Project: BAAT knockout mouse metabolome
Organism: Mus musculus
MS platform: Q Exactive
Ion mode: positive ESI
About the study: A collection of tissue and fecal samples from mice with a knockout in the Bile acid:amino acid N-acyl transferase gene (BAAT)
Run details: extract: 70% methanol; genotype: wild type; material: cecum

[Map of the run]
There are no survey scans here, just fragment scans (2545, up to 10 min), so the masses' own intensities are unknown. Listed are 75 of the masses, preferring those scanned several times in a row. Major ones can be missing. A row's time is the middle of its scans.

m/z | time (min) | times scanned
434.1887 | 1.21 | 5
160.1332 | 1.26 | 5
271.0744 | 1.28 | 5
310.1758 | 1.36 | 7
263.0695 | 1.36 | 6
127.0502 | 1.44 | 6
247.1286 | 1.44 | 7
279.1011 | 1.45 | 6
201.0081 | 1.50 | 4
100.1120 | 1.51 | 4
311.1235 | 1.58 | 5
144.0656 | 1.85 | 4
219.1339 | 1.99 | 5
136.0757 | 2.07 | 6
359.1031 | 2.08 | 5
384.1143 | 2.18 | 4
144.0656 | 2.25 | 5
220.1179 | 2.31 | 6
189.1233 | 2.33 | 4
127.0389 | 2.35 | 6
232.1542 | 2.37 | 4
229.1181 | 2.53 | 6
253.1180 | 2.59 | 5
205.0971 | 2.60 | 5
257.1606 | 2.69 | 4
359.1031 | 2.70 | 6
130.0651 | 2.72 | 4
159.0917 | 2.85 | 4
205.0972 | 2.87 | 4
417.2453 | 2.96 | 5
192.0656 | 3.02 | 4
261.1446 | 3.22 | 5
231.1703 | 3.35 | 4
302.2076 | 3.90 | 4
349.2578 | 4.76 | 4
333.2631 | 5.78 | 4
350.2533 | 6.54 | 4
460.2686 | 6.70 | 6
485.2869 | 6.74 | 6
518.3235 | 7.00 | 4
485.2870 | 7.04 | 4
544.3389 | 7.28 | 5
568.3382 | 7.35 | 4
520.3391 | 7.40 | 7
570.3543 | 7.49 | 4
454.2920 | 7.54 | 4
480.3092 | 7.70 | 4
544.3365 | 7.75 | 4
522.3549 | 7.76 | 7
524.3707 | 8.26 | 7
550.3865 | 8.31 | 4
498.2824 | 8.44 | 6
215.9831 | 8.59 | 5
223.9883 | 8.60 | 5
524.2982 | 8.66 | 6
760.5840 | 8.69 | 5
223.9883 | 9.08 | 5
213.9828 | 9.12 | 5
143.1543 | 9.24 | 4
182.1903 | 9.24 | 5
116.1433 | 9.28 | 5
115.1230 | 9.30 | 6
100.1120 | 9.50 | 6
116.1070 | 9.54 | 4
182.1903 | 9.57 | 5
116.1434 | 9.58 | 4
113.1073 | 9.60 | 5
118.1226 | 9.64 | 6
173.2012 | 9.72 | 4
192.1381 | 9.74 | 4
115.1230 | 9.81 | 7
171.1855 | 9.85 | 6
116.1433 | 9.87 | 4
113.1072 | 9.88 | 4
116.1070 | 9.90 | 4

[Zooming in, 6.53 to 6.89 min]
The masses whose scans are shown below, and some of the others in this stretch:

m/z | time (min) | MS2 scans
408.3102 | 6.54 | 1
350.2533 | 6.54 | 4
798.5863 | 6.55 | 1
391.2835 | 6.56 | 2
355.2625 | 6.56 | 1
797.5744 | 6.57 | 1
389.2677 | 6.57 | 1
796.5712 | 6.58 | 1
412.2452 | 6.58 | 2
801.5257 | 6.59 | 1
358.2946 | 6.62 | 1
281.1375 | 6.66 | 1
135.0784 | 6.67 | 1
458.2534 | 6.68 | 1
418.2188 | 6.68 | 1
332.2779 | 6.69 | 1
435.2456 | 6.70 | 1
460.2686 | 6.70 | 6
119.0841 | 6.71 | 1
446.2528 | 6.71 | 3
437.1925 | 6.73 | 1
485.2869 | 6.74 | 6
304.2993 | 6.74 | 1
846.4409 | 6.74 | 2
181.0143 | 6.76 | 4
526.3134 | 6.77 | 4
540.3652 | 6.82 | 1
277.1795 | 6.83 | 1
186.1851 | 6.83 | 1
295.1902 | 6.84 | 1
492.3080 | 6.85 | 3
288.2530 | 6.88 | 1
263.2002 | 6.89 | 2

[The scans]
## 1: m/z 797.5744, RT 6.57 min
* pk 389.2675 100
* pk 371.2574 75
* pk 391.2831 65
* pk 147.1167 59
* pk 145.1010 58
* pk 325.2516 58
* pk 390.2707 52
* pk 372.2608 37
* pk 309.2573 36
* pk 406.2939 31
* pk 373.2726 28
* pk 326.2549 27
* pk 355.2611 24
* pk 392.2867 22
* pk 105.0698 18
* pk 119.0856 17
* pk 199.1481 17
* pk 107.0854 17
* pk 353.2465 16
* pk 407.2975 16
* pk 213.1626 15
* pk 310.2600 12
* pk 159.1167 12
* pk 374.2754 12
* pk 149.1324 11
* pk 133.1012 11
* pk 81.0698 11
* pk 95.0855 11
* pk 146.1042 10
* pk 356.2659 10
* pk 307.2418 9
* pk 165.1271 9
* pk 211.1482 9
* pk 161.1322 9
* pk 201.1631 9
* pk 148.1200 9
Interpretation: Tentative composition C48H78NO8+. What was isolated is the M+1 isotope of that ion. Confidence 0.71.

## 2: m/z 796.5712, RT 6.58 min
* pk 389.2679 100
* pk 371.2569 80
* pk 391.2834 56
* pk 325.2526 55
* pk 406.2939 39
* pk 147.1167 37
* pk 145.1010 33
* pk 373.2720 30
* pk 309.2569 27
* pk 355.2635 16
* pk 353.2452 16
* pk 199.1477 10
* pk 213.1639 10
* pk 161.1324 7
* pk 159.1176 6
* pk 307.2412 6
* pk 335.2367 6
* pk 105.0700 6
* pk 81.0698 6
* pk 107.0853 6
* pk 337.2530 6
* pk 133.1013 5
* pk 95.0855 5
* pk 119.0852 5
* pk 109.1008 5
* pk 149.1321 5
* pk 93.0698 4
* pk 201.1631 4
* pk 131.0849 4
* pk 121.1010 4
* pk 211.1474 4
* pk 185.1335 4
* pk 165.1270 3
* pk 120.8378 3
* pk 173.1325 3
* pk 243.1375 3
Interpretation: Tentative composition C48H78NO8+. Confidence 0.72.
Assigned peaks: 81.0698 = C6H9+ | 93.0698 = C7H9+ | 95.0855 = C7H11+ | 105.0700 = C8H9+ | 107.0853 = C8H11+ | 109.1008 = C8H13+ | 119.0852 = C9H11+ | 133.1013 = C10H13+ | 145.1010 = C11H13+ | 147.1167 = C11H15+ | 149.1321 = C11H17+ | 159.1176 = C12H15+ | 161.1324 = C12H17+ | 199.1477 = C15H19+ | 201.1631 = C15H21+ | 213.1639 = C16H21+ | 307.2412 = C23H31+ | 309.2569 = C23H33+ | 325.2526 = C23H33O+ | 335.2367 = C24H31O+ | 337.2530 = C24H33O+ | 355.2635 = C24H35O2+ | 371.2569 = C24H35O3+ | 373.2720 = C24H37O3+ | 389.2679 = C24H37O4+ | 391.2834 = C24H39O4+ | 406.2939 = C24H40NO4+

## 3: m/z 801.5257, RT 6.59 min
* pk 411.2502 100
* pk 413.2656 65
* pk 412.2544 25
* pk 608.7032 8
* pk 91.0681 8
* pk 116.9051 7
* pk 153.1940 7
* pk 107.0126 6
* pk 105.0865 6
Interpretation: Tentative composition C48H74NaO8+. This ion alone may not settle the call. Confidence 0.71.
Assigned peaks: 411.2502 = C24H36NaO4+ | 413.2656 = C24H38NaO4+

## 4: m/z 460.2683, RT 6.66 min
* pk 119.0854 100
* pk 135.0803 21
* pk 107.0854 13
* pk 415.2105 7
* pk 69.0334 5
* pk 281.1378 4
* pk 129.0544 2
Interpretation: Tentative composition C26H38NO6+. A better scan would help confirm this. Confidence 0.70.
Assigned peaks: 69.0334 = C4H5O+ | 107.0854 = C8H11+ | 119.0854 = C9H11+ | 135.0803 = C9H11O+ | 415.2105 = C24H31O6+

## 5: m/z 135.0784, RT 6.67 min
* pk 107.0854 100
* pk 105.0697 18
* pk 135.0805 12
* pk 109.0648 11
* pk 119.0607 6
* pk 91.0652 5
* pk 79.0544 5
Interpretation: Ion C9H11O+, likely [M+H]+ of C9H10O; structure open. Confidence 0.87.
Assigned peaks: 79.0544 = C6H7+ | 105.0697 = C8H9+ | 107.0854 = C8H11+ | 109.0648 = C7H9O+ | 135.0805 = C9H11O+ (precursor)
Possible structures for C9H10O [M+H]+ (probability): Cinnamic alcohol, OCC=Cc1ccccc1 (0.28) | 2,4-Dimethylbenzaldehyde, Cc1ccc(C=O)c(C)c1 (0.11) | 2-but-1-en-3-yn-2-ylpent-2-enal, C#CC(=C)C(C=O)=CCC (0.03) | other (0.58)

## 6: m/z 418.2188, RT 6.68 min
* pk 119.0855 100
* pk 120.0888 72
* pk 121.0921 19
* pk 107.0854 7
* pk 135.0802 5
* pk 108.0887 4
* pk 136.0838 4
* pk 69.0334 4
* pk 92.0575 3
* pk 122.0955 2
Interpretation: Low-mass fragments fit 135.0802 C9H11O+, 119.0855 C9H11+, 107.0854 C8H11+.

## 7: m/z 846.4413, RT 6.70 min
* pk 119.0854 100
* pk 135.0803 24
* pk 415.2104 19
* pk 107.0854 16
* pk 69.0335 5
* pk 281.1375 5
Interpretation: [2M+NH4]+ of C24H30O6; a weak lead is Eplerenone, COC(=O)C1CC2=CC(=O)CCC2(C)C23OC2CC2(C)C(CCC24CCC(=O)O4)C13 or something close to it. Confidence 0.54. Likely class: Steroids and steroid derivatives. This ion alone may not settle the call.
Assigned peaks: 69.0335 = C4H5O+ | 107.0854 = C8H11+ | 119.0854 = C9H11+ | 135.0803 = C9H11O+ | 281.1375 = C15H21O5+ | 415.2104 = C24H31O6+

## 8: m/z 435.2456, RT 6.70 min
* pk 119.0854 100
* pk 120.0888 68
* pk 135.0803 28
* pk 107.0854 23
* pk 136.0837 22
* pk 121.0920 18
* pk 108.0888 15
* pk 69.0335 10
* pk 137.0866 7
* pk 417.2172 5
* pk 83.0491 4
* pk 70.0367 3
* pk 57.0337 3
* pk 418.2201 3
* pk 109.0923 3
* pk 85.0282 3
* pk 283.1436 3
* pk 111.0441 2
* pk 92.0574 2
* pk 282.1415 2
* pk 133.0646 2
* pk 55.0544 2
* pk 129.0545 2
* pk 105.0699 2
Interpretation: Low-mass fragments fit 135.0803 C9H11O+, 119.0854 C9H11+, 107.0854 C8H11+, 69.0335 C4H5O+.

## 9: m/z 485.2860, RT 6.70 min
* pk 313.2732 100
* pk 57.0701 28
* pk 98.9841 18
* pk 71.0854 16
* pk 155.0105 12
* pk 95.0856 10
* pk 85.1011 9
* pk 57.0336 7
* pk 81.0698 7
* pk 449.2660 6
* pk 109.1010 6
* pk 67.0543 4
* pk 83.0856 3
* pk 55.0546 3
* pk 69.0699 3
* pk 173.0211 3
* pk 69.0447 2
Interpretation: A weak lead: LPG 16:0, C22H45O9P, [M+H]+. Confidence 0.67.
Assigned peaks: 57.0336 = C3H5O+ | 57.0701 = C4H9+ | 71.0854 = C5H11+ | 81.0698 = C6H9+ | 85.1011 = C6H13+ | 95.0856 = C7H11+ | 98.9841 = H4O4P+ | 109.1010 = C8H13+ | 155.0105 = C3H8O5P+ | 313.2732 = C19H37O3+ | 449.2660 = C22H42O7P+

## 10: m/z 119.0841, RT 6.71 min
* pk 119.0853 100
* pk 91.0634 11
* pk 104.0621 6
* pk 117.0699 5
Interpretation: The ion is C9H11+.

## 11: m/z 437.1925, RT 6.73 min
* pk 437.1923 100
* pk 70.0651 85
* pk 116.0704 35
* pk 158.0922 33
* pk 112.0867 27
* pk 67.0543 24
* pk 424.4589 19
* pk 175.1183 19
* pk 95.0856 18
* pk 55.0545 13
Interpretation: Formula candidates: C22H25N6O4+, score 0.42. Low-mass fragments fit 158.0922 C6H12N3O2+, 116.0704 C5H10NO2+, 112.0867 C5H10N3+, 95.0856 C7H11+, 70.0651 C4H8N+, 67.0543 C5H7+, 55.0545 C4H7+. Commonly read as 70.0651 (proline immonium), though other structures fit.

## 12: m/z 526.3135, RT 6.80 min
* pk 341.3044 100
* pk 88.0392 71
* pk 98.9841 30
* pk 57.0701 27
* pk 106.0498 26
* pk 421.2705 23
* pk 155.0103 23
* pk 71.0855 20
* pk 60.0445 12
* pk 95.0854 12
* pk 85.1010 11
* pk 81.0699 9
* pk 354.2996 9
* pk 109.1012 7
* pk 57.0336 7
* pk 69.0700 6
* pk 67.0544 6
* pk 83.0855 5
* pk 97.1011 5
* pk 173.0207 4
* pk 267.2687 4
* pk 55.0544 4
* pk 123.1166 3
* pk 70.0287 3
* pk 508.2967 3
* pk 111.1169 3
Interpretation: A weak lead: LPS 18:0, C24H48NO9P, [M+H]+. Confidence 0.70.
Assigned peaks: 57.0336 = C3H5O+ | 57.0701 = C4H9+ | 60.0445 = C2H6NO+ | 67.0544 = C5H7+ | 69.0700 = C5H9+ | 71.0855 = C5H11+ | 81.0699 = C6H9+ | 83.0855 = C6H11+ | 85.1010 = C6H13+ | 88.0392 = C3H6NO2+ | 95.0854 = C7H11+ | 97.1011 = C7H13+ | 98.9841 = H4O4P+ | 106.0498 = C3H8NO3+ | 109.1012 = C8H13+ | 155.0103 = C3H8O5P+ | 173.0207 = C3H10O6P+ | 341.3044 = C21H41O3+ | 354.2996 = C21H40NO3+ | 421.2705 = C21H42O6P+

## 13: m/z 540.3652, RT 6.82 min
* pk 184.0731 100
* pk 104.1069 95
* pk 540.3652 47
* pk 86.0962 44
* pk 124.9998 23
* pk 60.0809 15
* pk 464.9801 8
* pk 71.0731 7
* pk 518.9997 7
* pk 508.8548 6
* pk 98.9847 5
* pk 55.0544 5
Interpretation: Ion C26H55NO8P+, likely [M+H]+ of C26H54NO8P; structure open. Confidence 0.95. Likely class: Glycerophospholipids.
Assigned peaks: 55.0544 = C4H7+ | 60.0809 = C3H10N+ | 86.0962 = C5H12N+ | 98.9847 = H4O4P+ | 104.1069 = C5H14NO+ | 124.9998 = C2H6O4P+ | 184.0731 = C5H15NO4P+ | 540.3652 = C26H55NO8P+ (precursor)

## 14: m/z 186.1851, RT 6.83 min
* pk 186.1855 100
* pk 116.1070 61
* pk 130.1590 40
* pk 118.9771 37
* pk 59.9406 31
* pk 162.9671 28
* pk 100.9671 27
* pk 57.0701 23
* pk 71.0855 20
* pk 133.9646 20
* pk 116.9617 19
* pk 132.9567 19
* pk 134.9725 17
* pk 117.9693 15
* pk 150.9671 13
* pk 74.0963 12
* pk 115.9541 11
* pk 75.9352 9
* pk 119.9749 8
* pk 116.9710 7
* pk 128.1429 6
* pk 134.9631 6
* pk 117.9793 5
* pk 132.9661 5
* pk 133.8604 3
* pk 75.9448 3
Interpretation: Ion C11H24NO+, likely [M+H]+ of C11H23NO; structure open.

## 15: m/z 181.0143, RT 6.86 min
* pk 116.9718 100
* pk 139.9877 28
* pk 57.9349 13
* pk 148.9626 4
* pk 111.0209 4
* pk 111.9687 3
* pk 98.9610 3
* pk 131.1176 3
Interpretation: Reads as inorganic or metal-containing ion. Confidence 0.80.

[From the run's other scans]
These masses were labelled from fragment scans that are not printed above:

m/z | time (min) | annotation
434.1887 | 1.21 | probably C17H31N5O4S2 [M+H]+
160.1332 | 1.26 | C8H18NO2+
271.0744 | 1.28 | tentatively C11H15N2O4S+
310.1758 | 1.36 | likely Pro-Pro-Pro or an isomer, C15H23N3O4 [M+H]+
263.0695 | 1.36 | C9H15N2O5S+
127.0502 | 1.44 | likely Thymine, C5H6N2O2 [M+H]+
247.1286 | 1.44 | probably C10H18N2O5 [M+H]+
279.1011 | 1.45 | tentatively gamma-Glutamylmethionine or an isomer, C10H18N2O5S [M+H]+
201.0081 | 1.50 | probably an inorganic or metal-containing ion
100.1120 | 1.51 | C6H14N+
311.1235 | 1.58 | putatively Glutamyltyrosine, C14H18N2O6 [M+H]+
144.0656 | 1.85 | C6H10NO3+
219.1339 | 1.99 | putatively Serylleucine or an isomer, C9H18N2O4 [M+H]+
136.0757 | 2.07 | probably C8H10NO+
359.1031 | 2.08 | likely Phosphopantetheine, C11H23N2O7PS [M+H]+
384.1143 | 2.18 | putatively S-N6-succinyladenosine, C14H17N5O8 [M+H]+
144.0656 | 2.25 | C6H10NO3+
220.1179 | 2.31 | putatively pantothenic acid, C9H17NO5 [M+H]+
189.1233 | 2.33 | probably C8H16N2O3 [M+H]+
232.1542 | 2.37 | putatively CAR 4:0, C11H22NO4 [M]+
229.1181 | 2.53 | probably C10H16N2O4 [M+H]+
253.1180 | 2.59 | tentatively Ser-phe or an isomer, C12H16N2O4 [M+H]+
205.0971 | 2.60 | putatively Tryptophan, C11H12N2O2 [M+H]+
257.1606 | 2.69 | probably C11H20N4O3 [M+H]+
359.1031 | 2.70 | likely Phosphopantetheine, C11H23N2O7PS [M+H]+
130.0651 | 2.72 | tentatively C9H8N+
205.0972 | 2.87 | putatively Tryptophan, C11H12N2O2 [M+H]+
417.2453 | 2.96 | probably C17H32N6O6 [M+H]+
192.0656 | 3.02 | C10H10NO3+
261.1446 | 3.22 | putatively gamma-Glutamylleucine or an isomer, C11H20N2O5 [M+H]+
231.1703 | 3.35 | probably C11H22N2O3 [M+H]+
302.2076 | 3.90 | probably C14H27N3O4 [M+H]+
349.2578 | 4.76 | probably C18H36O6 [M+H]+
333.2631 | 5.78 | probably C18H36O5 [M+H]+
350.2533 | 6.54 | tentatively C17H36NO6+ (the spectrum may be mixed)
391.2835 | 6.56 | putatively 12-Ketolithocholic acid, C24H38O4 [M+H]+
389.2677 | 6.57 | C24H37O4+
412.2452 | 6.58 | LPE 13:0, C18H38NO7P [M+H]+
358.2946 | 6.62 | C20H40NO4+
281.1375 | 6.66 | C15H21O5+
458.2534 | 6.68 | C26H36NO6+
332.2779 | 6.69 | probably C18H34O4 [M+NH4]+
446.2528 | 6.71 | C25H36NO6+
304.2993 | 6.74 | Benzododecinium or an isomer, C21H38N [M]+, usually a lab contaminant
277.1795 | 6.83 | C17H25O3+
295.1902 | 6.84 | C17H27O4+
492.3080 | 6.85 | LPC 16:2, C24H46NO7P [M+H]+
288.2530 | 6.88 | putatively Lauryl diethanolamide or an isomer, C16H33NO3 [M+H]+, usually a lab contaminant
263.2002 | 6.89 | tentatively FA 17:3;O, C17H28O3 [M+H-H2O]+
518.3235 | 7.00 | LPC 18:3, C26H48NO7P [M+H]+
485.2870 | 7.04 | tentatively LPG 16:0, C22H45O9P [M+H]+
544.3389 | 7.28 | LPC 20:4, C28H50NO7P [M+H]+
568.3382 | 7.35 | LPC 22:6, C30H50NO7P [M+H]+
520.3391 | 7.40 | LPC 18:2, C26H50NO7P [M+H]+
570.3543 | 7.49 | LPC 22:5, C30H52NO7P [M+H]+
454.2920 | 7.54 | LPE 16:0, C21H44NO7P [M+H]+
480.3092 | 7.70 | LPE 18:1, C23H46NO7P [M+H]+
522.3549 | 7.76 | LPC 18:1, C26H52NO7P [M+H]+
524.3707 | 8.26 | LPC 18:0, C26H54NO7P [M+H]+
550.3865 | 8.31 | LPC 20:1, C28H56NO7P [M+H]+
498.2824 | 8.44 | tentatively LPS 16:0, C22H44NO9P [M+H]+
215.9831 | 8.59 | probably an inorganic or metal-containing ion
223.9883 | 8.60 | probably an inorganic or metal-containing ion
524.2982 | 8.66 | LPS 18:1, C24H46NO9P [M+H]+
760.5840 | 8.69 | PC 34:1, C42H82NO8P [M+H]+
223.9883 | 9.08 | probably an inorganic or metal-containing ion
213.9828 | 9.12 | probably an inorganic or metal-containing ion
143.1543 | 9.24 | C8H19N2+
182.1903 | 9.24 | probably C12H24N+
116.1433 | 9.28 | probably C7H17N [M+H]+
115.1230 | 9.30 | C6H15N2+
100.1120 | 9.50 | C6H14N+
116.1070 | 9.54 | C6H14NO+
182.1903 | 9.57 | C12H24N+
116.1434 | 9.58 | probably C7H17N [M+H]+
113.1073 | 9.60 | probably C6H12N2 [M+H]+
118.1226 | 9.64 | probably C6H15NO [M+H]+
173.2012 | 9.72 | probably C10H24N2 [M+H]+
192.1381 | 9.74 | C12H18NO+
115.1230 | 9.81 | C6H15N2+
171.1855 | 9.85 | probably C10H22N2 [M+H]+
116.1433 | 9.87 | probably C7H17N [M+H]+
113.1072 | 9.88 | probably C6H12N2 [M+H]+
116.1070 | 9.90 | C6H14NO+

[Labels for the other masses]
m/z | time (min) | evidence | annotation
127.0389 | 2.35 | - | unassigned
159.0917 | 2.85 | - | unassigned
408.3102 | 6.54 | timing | probably [M+NH4]+ of the molecule that gives 391.2835 (putatively 12-Ketolithocholic acid)
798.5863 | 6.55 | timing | probably [2M+NH4]+ of the molecule that gives 391.2835 (putatively 12-Ketolithocholic acid)
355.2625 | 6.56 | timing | probably [M+H-2H2O]+ of the molecule that gives 391.2835 (putatively 12-Ketolithocholic acid)
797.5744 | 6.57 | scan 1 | perhaps an isotope peak of C48H78NO8+
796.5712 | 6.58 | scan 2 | tentatively C48H78NO8+
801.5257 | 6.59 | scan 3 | tentatively C48H74NaO8+
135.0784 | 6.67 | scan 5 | probably C9H10O [M+H]+
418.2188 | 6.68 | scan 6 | unassigned
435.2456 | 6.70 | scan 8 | unassigned
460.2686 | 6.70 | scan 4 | tentatively C26H38NO6+
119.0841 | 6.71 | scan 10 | probably C9H11+
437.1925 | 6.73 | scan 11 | unassigned
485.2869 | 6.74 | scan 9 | tentatively LPG 16:0, C22H45O9P [M+H]+
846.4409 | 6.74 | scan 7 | tentatively Eplerenone or an isomer, C24H30O6 [2M+NH4]+
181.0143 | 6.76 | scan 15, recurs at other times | probably an inorganic or metal-containing ion (perhaps background, or a peak's tail)
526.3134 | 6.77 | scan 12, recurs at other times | tentatively LPS 18:0, C24H48NO9P [M+H]+ (perhaps background, or a peak's tail)
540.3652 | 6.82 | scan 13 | probably C26H54NO8P [M+H]+
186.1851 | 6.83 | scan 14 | probably C11H23NO [M+H]+
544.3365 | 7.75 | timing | probably [M+Na]+ of the molecule that gives 522.3549 (LPC 18:1)

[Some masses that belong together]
- At 6.56 min, 4 masses probably come from one molecule, putatively 12-Ketolithocholic acid (C24H38O4): 391.2835 [M+H]+, 408.3102 [M+NH4]+, 355.2625 [M+H-2H2O]+ and 798.5863 [2M+NH4]+.
- At 7.76 min, 2 masses probably come from one molecule, LPC 18:1 (C26H52NO7P): 522.3549 [M+H]+ and 544.3365 [M+Na]+.